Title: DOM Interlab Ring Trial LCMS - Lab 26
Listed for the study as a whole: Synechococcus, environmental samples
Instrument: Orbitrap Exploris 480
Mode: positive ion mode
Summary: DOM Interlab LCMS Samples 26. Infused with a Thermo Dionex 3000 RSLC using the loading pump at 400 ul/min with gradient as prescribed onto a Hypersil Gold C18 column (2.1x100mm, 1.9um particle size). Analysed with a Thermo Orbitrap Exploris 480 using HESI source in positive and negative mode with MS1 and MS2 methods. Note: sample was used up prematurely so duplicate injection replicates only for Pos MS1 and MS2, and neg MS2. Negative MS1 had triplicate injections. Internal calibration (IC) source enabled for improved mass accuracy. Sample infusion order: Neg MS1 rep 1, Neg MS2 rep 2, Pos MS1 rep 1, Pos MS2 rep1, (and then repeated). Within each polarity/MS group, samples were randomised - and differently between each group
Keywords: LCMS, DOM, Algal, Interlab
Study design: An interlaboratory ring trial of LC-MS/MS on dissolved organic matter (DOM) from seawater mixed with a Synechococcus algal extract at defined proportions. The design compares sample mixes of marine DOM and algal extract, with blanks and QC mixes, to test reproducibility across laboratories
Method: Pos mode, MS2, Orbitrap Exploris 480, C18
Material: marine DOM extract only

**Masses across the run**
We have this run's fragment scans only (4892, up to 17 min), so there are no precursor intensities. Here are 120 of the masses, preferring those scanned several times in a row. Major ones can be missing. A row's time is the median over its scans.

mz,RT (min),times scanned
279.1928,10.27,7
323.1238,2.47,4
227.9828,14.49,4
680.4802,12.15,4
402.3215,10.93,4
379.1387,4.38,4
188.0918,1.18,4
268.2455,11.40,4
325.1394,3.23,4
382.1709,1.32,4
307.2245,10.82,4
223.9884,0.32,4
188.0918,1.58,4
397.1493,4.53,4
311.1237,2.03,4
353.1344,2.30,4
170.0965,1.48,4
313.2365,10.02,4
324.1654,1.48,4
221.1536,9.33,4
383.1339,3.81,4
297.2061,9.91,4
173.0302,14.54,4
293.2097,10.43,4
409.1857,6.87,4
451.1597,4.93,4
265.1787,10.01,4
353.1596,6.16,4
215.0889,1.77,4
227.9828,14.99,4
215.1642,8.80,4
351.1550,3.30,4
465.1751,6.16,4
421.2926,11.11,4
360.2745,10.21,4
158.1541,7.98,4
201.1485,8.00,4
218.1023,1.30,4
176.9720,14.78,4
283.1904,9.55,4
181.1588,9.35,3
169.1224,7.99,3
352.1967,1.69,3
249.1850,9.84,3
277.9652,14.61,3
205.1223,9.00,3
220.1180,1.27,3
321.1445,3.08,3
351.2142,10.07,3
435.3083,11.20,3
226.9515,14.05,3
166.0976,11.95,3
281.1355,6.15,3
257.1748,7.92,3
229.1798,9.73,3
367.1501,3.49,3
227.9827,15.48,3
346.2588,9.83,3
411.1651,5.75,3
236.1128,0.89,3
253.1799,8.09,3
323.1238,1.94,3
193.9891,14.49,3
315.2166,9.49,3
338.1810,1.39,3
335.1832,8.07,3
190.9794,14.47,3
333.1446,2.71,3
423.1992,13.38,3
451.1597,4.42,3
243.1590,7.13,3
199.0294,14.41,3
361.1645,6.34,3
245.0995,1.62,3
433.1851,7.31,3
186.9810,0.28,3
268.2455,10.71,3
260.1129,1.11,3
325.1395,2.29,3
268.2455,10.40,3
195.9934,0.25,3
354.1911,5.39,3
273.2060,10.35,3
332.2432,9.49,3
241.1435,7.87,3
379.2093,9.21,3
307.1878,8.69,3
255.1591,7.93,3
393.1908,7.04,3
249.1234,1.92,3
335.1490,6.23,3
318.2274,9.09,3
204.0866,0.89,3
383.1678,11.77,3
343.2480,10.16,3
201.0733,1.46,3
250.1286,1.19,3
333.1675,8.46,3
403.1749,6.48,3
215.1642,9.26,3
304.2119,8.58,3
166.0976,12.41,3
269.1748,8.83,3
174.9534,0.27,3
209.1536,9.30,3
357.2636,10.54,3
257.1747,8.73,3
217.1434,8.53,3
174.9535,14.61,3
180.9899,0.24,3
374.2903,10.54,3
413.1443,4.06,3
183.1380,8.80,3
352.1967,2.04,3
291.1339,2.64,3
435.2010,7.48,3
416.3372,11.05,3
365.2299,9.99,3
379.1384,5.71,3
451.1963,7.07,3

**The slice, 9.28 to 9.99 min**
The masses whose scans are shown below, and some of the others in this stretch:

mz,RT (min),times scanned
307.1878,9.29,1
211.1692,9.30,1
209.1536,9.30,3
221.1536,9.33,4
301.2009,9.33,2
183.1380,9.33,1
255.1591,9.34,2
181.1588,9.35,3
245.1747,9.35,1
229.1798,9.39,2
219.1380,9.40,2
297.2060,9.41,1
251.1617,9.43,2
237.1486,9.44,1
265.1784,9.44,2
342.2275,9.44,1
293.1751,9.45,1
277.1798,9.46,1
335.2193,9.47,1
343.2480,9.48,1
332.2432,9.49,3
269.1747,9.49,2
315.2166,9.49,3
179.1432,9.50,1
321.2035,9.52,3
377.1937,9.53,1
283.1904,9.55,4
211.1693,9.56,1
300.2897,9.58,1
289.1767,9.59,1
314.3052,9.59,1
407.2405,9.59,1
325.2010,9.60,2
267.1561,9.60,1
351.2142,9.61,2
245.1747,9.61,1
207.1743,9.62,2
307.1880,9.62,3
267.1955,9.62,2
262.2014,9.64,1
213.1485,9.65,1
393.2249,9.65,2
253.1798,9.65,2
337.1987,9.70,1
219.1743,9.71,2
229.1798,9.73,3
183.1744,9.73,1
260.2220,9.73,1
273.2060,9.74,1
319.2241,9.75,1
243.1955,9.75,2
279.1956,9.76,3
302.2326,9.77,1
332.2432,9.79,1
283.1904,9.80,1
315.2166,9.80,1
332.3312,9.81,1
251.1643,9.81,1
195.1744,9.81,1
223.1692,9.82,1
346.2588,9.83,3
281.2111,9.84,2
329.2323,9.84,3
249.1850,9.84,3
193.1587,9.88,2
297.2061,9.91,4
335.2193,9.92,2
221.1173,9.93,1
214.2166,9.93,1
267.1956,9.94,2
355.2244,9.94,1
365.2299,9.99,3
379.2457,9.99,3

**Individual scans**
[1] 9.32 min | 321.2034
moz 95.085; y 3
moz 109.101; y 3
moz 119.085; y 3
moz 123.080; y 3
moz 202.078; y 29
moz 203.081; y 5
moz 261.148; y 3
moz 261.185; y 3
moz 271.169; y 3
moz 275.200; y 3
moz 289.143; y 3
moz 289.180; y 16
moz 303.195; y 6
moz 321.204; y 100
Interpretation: Ion formula C17H30NaO4+; adduct and structure open. This ion alone may not settle the call.

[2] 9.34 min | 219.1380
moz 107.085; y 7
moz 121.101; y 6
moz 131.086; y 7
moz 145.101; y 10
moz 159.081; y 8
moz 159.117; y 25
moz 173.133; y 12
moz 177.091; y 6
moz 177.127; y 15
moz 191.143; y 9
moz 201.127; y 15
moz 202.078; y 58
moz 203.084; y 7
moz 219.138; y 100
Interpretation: Ion formula C14H19O2+; adduct and structure open. Confidence 1.00.
Fragment ions:
- 107.085: C8H11+ (loss of C6H8O2)
- 121.101: C9H13+ (loss of C5H6O2)
- 131.086: C10H11+ (loss of C4H8O2)
- 145.101: C11H13+ (loss of C3H6O2)
- 159.081: C11H11O+ (loss of C3H8O)
- 159.117: C12H15+ (loss of C2H4O2)
- 173.133: C13H17+ (loss of CH2O2)
- 177.091: C11H13O2+ (loss of C3H6)
- 177.127: C12H17O+ (loss of C2H2O)
- 191.143: C13H19O+ (loss of CO)
- 201.127: C14H17O+ (loss of H2O)
- 219.138: C14H19O2+ precursor

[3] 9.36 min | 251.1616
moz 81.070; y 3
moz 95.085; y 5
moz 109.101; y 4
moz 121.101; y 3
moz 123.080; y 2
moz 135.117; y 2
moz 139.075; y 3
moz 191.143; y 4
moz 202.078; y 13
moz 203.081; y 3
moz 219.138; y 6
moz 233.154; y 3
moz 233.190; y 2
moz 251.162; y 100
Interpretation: C13H24NaO3+; most likely C13H24O3 as [M+Na]+. No structure assigned. This ion alone may not settle the call. Confidence 0.83.
Fragment ions:
- 81.070: C6H9+ (loss of C7H15NaO3)
- 95.085: C7H11+ (loss of C6H13NaO3)
- 109.101: C8H13+ (loss of C5H11NaO3)
- 121.101: C9H13+
- 123.080: C8H11O+
- 135.117: C10H15+
- 139.075: C8H11O2+
- 191.143: C13H19O+
- 251.162: C13H24NaO3+ precursor

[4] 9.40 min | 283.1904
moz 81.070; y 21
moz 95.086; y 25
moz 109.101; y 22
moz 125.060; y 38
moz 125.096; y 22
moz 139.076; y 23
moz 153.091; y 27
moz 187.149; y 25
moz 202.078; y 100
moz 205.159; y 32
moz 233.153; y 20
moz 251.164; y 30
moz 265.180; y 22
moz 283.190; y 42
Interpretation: Ion formula C16H27O4+; adduct and structure open. Confidence 1.00.
Fragment ions:
- 81.070: C6H9+
- 95.086: C7H11+ (loss of C9H16O4)
- 109.101: C8H13+ (loss of C8H14O4)
- 125.060: C7H9O2+ (loss of C9H18O2)
- 125.096: C8H13O+ (loss of C8H14O3)
- 139.076: C8H11O2+ (loss of C8H16O2)
- 153.091: C9H13O2+ (loss of C7H14O2)
- 187.149: C14H19+
- 205.159: C14H21O+ (loss of C2H6O3)
- 233.153: C15H21O2+
- 251.164: C15H23O3+ (loss of CH4O)
- 265.180: C16H25O3+ (loss of H2O)
- 283.190: C16H27O4+ precursor

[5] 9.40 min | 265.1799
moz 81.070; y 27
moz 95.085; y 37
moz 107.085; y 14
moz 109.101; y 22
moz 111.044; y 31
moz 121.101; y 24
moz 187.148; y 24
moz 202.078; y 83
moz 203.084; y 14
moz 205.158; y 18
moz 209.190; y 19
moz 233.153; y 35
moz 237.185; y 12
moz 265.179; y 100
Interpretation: Ion formula C16H25O3+; adduct and structure open. Confidence 1.00.
Fragment ions:
- 81.070: C6H9+ (loss of C10H16O3)
- 95.085: C7H11+ (loss of C9H14O3)
- 107.085: C8H11+ (loss of C8H14O3)
- 109.101: C8H13+ (loss of C8H12O3)
- 111.044: C6H7O2+ (loss of C10H18O)
- 121.101: C9H13+ (loss of C7H12O3)
- 187.148: C14H19+ (loss of C2H6O3)
- 205.158: C14H21O+ (loss of C2H4O2)
- 209.190: C14H25O+ (loss of C2O2)
- 233.153: C15H21O2+ (loss of CH4O)
- 237.185: C15H25O2+ (loss of CO)
- 265.179: C16H25O3+ precursor

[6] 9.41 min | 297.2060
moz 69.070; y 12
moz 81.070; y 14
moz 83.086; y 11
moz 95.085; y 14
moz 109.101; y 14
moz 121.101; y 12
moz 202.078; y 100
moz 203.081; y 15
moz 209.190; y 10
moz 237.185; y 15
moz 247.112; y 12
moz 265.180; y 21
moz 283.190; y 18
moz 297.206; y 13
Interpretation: Ion formula C17H29O4+; adduct and structure open. Confidence 0.91.
Fragment ions:
- 69.070: C5H9+
- 81.070: C6H9+
- 83.086: C6H11+
- 95.085: C7H11+
- 109.101: C8H13+ (loss of C9H16O4)
- 121.101: C9H13+ (loss of C8H16O4)
- 209.190: C14H25O+ (loss of C3H4O3)
- 237.185: C15H25O2+ (loss of C2H4O2)
- 265.180: C16H25O3+ (loss of CH4O)
- 283.190: C16H27O4+ (loss of CH2)
- 297.206: C17H29O4+ precursor

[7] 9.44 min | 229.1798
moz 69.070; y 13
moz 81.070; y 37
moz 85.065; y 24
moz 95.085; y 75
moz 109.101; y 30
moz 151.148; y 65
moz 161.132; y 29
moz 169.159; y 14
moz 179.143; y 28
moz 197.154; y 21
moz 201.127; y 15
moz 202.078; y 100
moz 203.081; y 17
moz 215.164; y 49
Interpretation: Appears at about the same time as scan 3, and the two masses fit one molecule, C13H24O3, as [M+Na]+ there and [M+H]+ here. So this ion is probably C13H25O3+.
Fragment ions:
- 69.070: C5H9+ (loss of C8H16O3)
- 81.070: C6H9+ (loss of C7H16O3)
- 85.065: C5H9O+ (loss of C8H16O2)
- 95.085: C7H11+ (loss of C6H14O3)
- 109.101: C8H13+ (loss of C5H12O3)
- 151.148: C11H19+ (loss of C2H6O3)
- 161.132: C12H17+
- 169.159: C11H21O+ (loss of C2H4O2)
- 179.143: C12H19O+
- 197.154: C12H21O2+ (loss of CH4O)
- 215.164: C12H23O3+ (loss of CH2)

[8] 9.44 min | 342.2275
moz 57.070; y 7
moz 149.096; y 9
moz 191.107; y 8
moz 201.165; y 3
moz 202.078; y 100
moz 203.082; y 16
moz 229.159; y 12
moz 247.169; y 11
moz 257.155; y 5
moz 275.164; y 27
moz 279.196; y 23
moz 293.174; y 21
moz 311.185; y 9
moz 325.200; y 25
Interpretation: C18H32NO5+; most likely C18H28O5 as [M+NH4]+. No structure assigned. Confidence 0.98.
Fragment ions:
- 57.070: C4H9+
- 149.096: C10H13O+ (loss of C8H19NO4)
- 229.159: C16H21O+
- 247.169: C16H23O2+
- 275.164: C17H23O3+
- 279.196: C17H27O3+ (loss of CH5NO2)
- 293.174: C17H25O4+
- 311.185: C17H27O5+ (loss of CH5N)
- 325.200: C18H29O5+ (loss of NH3)

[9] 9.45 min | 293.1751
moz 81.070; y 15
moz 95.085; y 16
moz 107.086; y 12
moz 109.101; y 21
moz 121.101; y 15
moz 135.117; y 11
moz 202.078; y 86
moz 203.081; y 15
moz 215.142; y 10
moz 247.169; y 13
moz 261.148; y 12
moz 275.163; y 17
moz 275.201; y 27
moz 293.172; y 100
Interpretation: Mass differences fit H2O to 275.163, CH4O to 261.148, CH2O2 to 247.169. Low-mass fragments fit 135.117 C10H15+, 121.101 C9H13+, 109.101 C8H13+, 107.086 C8H11+, 95.085 C7H11+, 81.070 C6H9+. No formula scored well. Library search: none.

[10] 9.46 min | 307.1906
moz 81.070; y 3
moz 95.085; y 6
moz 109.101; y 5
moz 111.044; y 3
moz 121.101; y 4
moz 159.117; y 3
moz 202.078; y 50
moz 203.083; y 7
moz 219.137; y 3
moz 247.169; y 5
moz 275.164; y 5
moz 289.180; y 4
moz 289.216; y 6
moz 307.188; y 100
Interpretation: Mass differences fit CH4O to 275.164. Low-mass fragments fit 159.117 C12H15+, 121.101 C9H13+, 111.044 C6H7O2+, 109.101 C8H13+, 95.085 C7H11+, 81.070 C6H9+. No formula scored well. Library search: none.

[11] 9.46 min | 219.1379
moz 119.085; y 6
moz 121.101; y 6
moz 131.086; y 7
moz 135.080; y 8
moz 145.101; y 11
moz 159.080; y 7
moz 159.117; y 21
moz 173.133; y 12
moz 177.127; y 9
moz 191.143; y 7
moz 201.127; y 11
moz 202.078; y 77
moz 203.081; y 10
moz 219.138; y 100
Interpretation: Ion formula C14H19O2+; adduct and structure open.

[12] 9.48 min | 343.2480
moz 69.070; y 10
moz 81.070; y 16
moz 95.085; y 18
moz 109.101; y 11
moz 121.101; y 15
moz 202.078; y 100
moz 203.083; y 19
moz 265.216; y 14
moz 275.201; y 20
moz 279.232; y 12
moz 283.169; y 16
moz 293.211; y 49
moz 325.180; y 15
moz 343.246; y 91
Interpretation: Tentative composition C19H35O5+. Confidence 0.64.
Fragment ions:
- 69.070: C5H9+
- 81.070: C6H9+
- 95.085: C7H11+
- 109.101: C8H13+
- 121.101: C9H13+
- 265.216: C17H29O2+ (loss of C2H6O3)
- 275.201: C18H27O2+
- 279.232: C18H31O2+ (loss of CH2O2 + H2O)
- 293.211: C18H29O3+
- 343.246: C19H35O5+ precursor
Chance of each structure for C19H34O5 [M+H]+:
- 13-Hydroxy-9-methoxy-10-oxo-11-octadecenoic acid, CCCCCC(O)C=CC(=O)C(CCCCCCCC(=O)O)OC: 0.10
- something else: 0.90

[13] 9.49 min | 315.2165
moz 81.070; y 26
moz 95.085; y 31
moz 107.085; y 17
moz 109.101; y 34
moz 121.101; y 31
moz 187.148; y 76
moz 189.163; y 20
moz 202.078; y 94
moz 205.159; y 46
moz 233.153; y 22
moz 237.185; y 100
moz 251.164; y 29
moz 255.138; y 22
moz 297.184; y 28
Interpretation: C17H31O5+; most likely C17H30O5 as [M+H]+. No structure assigned. This scan alone may not settle the call. Confidence 0.91.
Fragment ions:
- 81.070: C6H9+
- 95.085: C7H11+
- 107.085: C8H11+
- 109.101: C8H13+
- 121.101: C9H13+ (loss of C8H18O5)
- 187.148: C14H19+
- 189.163: C14H21+
- 205.159: C14H21O+
- 233.153: C15H21O2+
- 237.185: C15H25O2+ (loss of C2H6O3)
- 251.164: C15H23O3+

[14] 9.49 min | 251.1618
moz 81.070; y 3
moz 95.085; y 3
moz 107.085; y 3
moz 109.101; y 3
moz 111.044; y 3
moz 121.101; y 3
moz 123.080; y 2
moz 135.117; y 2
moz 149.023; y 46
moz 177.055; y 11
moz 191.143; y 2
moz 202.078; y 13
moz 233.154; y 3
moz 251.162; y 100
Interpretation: Tentative composition C13H24NaO3+.

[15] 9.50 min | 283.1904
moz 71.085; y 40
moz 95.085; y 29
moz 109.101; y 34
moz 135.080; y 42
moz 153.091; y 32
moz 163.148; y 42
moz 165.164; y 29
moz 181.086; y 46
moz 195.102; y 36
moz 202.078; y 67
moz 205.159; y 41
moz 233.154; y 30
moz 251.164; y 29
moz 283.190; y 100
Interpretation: C16H27O4+; most likely C16H26O4 as [M+H]+. No structure assigned. Confidence 0.80.
Fragment ions:
- 71.085: C5H11+
- 95.085: C7H11+ (loss of C9H16O4)
- 109.101: C8H13+ (loss of C8H14O4)
- 135.080: C9H11O+ (loss of C7H16O3)
- 153.091: C9H13O2+ (loss of C7H14O2)
- 163.148: C12H19+ (loss of C4H8O4)
- 165.164: C12H21+ (loss of C4H6O4)
- 181.086: C10H13O3+ (loss of C6H14O)
- 195.102: C11H15O3+ (loss of C5H12O)
- 205.159: C14H21O+ (loss of C2H6O3)
- 233.154: C15H21O2+
- 251.164: C15H23O3+ (loss of CH4O)
- 283.190: C16H27O4+ precursor

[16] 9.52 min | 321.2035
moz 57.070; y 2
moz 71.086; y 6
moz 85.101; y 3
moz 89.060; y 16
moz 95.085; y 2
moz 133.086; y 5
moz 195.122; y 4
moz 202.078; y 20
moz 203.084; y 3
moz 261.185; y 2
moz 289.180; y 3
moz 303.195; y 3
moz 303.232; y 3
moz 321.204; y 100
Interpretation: Ion formula C17H30NaO4+; adduct and structure open. This ion alone may not settle the call. Confidence 0.90.
Fragment ions:
- 57.070: C4H9+
- 71.086: C5H11+
- 85.101: C6H13+
- 95.085: C7H11+
- 261.185: C17H25O2+
- 321.204: C17H30NaO4+ precursor

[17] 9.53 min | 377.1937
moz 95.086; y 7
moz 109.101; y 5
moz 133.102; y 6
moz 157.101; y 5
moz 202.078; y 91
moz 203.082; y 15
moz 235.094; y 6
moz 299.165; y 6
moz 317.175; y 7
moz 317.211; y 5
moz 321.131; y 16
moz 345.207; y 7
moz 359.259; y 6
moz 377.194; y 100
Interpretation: Tentative composition C19H30NaO6+. This ion alone may not settle the call.

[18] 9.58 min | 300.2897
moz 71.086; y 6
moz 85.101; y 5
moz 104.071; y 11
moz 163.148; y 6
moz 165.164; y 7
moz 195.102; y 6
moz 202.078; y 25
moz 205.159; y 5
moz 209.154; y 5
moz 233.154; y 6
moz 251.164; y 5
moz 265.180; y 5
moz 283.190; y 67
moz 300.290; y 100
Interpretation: C18H38NO2+; most likely C18H37NO2 as [M+H]+. No structure assigned.

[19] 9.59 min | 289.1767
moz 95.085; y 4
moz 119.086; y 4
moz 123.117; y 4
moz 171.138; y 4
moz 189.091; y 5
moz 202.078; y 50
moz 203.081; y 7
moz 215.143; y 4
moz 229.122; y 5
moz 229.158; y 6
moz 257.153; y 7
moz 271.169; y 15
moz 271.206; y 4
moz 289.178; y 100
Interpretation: Tentative composition C16H26NaO3+. This ion alone may not settle the call.

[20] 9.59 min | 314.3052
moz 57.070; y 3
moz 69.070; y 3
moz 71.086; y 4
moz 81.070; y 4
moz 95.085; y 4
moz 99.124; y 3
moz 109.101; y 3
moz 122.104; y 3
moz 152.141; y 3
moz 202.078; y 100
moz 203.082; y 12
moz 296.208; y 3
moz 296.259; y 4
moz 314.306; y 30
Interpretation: Tentative composition C19H40NO2+. This spectrum alone may not be enough to confirm it. Much of the strong signal is not assigned to this ion.

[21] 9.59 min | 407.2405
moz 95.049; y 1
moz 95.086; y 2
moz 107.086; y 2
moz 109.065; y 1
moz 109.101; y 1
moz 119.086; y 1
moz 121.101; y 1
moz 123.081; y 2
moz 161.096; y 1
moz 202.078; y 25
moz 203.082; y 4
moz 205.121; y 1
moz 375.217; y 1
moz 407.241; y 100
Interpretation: Low-mass fragments fit 123.081 C8H11O+, 121.101 C9H13+, 107.086 C8H11+, 95.086 C7H11+, 95.049 C6H7O+. No formula scored well. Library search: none.

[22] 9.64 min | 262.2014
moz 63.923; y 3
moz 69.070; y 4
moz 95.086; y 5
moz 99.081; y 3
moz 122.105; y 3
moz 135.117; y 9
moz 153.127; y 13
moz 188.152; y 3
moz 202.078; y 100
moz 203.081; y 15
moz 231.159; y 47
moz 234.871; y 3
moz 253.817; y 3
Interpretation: Ion formula C13H28NO4+; adduct and structure open. This ion alone may not settle the call.

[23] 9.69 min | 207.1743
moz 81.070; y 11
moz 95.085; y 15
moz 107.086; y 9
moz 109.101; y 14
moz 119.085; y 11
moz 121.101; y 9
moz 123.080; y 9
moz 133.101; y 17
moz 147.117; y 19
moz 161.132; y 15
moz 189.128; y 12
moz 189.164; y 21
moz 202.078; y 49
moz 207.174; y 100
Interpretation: Ion formula C14H23O+; adduct and structure open. Confidence 1.00.
Fragment ions:
- 81.070: C6H9+ (loss of C8H14O)
- 95.085: C7H11+ (loss of C7H12O)
- 107.086: C8H11+ (loss of C6H12O)
- 109.101: C8H13+ (loss of C6H10O)
- 119.085: C9H11+ (loss of C5H12O)
- 121.101: C9H13+ (loss of C5H10O)
- 123.080: C8H11O+ (loss of C6H12)
- 133.101: C10H13+ (loss of C4H10O)
- 147.117: C11H15+ (loss of C3H8O)
- 161.132: C12H17+ (loss of C2H6O)
- 189.164: C14H21+ (loss of H2O)
- 207.174: C14H23O+ precursor

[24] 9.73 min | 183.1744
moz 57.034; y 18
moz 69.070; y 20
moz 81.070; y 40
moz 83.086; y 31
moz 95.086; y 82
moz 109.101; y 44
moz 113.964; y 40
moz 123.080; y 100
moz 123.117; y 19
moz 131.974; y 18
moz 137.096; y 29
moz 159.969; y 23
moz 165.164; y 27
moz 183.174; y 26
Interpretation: C12H23O+; most likely C12H22O as [M+H]+. No structure assigned. Confidence 0.95.
Fragment ions:
- 57.034: C3H5O+ (loss of C9H18)
- 69.070: C5H9+ (loss of C7H14O)
- 81.070: C6H9+ (loss of C6H14O)
- 83.086: C6H11+ (loss of C6H12O)
- 95.086: C7H11+ (loss of C5H12O)
- 109.101: C8H13+ (loss of C4H10O)
- 123.117: C9H15+ (loss of C3H8O)
- 165.164: C12H21+ (loss of H2O)
- 183.174: C12H23O+ precursor

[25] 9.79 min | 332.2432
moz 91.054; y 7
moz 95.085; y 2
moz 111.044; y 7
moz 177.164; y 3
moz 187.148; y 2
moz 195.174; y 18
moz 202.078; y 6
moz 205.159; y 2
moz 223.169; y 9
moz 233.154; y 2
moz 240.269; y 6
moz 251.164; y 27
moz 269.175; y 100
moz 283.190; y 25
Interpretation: Ion formula C17H34NO5+; adduct and structure open. Confidence 1.00.
Fragment ions:
- 91.054: C7H7+
- 111.044: C6H7O2+
- 195.174: C13H23O+ (loss of C4H11NO4)
- 223.169: C14H23O2+
- 251.164: C15H23O3+
- 269.175: C15H25O4+
- 283.190: C16H27O4+

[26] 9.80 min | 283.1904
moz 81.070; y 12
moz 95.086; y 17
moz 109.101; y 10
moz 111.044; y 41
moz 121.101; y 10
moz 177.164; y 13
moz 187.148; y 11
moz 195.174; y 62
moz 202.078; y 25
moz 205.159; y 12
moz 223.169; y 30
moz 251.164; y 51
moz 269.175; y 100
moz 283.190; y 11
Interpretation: Ion formula C16H27O4+; adduct and structure open. Confidence 0.99.
Fragment ions:
- 81.070: C6H9+
- 95.086: C7H11+ (loss of C9H16O4)
- 109.101: C8H13+ (loss of C8H14O4)
- 111.044: C6H7O2+ (loss of C10H20O2)
- 121.101: C9H13+ (loss of C7H14O4)
- 177.164: C13H21+ (loss of C3H6O4)
- 187.148: C14H19+
- 195.174: C13H23O+ (loss of C3H4O3)
- 205.159: C14H21O+ (loss of C2H6O3)
- 223.169: C14H23O2+ (loss of C2H4O2)
- 251.164: C15H23O3+ (loss of CH4O)
- 269.175: C15H25O4+ (loss of CH2)
- 283.190: C16H27O4+ precursor

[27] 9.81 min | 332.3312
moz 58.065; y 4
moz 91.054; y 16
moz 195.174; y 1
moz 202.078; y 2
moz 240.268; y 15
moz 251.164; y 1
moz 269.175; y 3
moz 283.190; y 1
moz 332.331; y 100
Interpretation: Benzyl-dimethyl-tetradecylammonium, CCCCCCCCCCCCCC[N+](C)(C)Cc1ccccc1 or a close isomer (C23H42N, [M]+). Confidence 0.94.
Fragment ions:
- 58.065: C3H8N+
- 91.054: C7H7+
- 240.268: C16H34N+ (loss of C7H8)
- 332.331: C23H42N+ precursor

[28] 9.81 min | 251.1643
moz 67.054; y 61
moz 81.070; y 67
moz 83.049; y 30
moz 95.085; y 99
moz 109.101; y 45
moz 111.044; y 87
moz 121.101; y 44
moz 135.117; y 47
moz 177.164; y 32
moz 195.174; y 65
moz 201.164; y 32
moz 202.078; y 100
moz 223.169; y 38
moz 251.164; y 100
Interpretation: Ion formula C15H23O3+; adduct and structure open. Confidence 1.00.
Fragment ions:
- 67.054: C5H7+ (loss of C10H16O3)
- 81.070: C6H9+ (loss of C9H14O3)
- 83.049: C5H7O+ (loss of C10H16O2)
- 95.085: C7H11+ (loss of C8H12O3)
- 109.101: C8H13+ (loss of C7H10O3)
- 111.044: C6H7O2+ (loss of C9H16O)
- 121.101: C9H13+ (loss of C6H10O3)
- 135.117: C10H15+ (loss of C5H8O3)
- 177.164: C13H21+ (loss of C2H2O3)
- 195.174: C13H23O+ (loss of C2O2)
- 223.169: C14H23O2+ (loss of CO)
- 251.164: C15H23O3+ precursor

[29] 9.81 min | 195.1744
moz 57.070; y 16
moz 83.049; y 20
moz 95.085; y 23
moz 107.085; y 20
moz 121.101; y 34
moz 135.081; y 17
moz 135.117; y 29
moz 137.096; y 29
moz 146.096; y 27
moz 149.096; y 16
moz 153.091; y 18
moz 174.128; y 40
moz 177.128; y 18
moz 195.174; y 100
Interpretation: Ion formula C13H23O+; adduct and structure open. Confidence 1.00.
Fragment ions:
- 57.070: C4H9+ (loss of C9H14O)
- 83.049: C5H7O+ (loss of C8H16)
- 95.085: C7H11+ (loss of C6H12O)
- 107.085: C8H11+ (loss of C5H12O)
- 121.101: C9H13+ (loss of C4H10O)
- 135.117: C10H15+ (loss of C3H8O)
- 137.096: C9H13O+ (loss of C4H10)
- 195.174: C13H23O+ precursor

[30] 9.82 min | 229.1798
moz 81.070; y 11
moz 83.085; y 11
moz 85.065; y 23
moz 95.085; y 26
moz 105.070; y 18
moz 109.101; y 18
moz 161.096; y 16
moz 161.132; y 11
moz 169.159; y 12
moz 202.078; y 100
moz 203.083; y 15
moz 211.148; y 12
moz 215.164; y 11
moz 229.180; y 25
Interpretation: C13H25O3+; most likely C13H24O3 as [M+H]+. No structure assigned.

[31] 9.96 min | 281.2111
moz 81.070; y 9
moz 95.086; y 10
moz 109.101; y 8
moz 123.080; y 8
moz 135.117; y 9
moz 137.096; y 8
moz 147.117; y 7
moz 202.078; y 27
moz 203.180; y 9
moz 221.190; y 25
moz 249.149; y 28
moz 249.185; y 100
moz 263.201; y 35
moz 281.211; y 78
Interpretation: Ion formula C17H29O3+; adduct and structure open. Confidence 1.00.
Fragment ions:
- 81.070: C6H9+
- 95.086: C7H11+ (loss of C10H18O3)
- 109.101: C8H13+ (loss of C9H16O3)
- 123.080: C8H11O+ (loss of C9H18O2)
- 135.117: C10H15+ (loss of C7H14O3)
- 137.096: C9H13O+ (loss of C8H16O2)
- 147.117: C11H15+ (loss of C6H14O3)
- 203.180: C15H23+ (loss of C2H6O3)
- 221.190: C15H25O+ (loss of C2H4O2)
- 249.185: C16H25O2+ (loss of CH4O)
- 263.201: C17H27O2+ (loss of H2O)
- 281.211: C17H29O3+ precursor

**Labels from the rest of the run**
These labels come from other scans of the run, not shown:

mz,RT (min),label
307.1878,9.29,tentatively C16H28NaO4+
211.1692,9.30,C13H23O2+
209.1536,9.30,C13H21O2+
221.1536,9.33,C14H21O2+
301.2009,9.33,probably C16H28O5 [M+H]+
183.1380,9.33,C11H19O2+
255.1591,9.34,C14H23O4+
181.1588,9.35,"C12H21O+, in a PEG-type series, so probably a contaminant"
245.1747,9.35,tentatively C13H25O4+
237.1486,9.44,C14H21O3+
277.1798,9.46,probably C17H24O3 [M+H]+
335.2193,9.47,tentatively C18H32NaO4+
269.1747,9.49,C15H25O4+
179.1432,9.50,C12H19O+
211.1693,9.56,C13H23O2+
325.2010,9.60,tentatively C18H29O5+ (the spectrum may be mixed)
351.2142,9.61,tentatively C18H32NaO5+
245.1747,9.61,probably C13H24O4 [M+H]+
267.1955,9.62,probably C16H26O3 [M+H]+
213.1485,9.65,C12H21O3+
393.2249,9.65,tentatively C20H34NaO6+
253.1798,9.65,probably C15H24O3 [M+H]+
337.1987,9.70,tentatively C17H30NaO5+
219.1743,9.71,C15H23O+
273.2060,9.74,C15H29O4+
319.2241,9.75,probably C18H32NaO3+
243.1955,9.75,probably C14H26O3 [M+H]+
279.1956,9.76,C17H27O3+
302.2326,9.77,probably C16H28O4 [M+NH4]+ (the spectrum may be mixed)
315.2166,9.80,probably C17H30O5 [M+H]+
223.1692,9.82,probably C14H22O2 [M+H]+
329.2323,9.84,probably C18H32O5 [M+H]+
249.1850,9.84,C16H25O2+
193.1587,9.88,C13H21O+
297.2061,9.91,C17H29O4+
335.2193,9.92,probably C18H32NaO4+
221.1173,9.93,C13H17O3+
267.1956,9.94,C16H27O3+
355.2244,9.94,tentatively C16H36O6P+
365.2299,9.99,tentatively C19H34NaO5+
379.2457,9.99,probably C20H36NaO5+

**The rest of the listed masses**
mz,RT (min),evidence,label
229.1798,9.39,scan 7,probably C13H24O3 [M+H]+
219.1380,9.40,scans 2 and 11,C14H19O2+
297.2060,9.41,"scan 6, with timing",probably [M+H-H2O]+ of the molecule that gives 315.2166 (C17H30O5)
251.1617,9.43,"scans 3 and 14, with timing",probably [M+Na]+ of the molecule that gives 229.1798 (C13H24O3)
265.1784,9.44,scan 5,C16H25O3+
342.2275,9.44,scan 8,probably C18H28O5 [M+NH4]+
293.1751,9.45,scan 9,unknown
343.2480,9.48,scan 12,tentatively C19H35O5+
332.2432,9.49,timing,probably [M+NH4]+ of the molecule that gives 315.2166 (C17H30O5)
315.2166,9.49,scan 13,probably C17H30O5 [M+H]+
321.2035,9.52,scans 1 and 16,probably C17H30NaO4+
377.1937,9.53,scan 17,tentatively C19H30NaO6+
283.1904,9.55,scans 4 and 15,probably C16H26O4 [M+H]+
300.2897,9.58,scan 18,probably C18H37NO2 [M+H]+
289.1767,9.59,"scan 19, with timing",probably [M+Na]+ of the molecule that gives 267.1955 (C16H26O3)
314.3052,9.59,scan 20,tentatively C19H40NO2+ (the spectrum may be mixed)
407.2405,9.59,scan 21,unknown
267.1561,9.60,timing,probably [M+Na]+ of the molecule that gives 245.1747 (C13H24O4)
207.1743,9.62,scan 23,C14H23O+
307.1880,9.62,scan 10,unknown
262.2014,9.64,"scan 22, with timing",probably [M+NH4]+ of the molecule that gives 245.1747 (C13H24O4)
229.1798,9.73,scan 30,probably C13H24O3 [M+H]+
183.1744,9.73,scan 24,probably C12H22O [M+H]+
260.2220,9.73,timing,probably [M+NH4]+ of the molecule that gives 243.1955 (C14H26O3)
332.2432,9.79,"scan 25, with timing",probably [M+NH4]+ of the molecule that gives 315.2166 (C17H30O5)
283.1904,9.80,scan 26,C16H27O4+
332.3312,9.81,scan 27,"Benzyl-dimethyl-tetradecylammonium or an isomer, C23H42N [M]+, usually a lab contaminant"
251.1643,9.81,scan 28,C15H23O3+
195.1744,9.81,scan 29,C13H23O+
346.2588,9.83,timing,probably [M+NH4]+ of the molecule that gives 329.2323 (C18H32O5)
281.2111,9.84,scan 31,C17H29O3+
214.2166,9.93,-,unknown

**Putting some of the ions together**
- At 9.39 min, 2 masses probably come from one molecule, C13H24O3: 229.1798 [M+H]+ and 251.1617 [M+Na]+.
- At 9.49 min, 3 masses probably come from one molecule, C17H30O5: 315.2166 [M+H]+, 332.2432 [M+NH4]+ and 297.2060 [M+H-H2O]+.
- At 9.61 min, 3 masses probably come from one molecule, C13H24O4: 245.1747 [M+H]+, 267.1561 [M+Na]+ and 262.2014 [M+NH4]+.
- At 9.62 min, 2 masses probably come from one molecule, C16H26O3: 267.1955 [M+H]+ and 289.1767 [M+Na]+.
- At 9.75 min, 2 masses probably come from one molecule, C14H26O3: 243.1955 [M+H]+ and 260.2220 [M+NH4]+.
- At 9.80 min, 2 masses probably come from one molecule, C17H30O5: 315.2166 [M+H]+ and 332.2432 [M+NH4]+.
- At 9.84 min, 2 masses probably come from one molecule, C18H32O5: 329.2323 [M+H]+ and 346.2588 [M+NH4]+.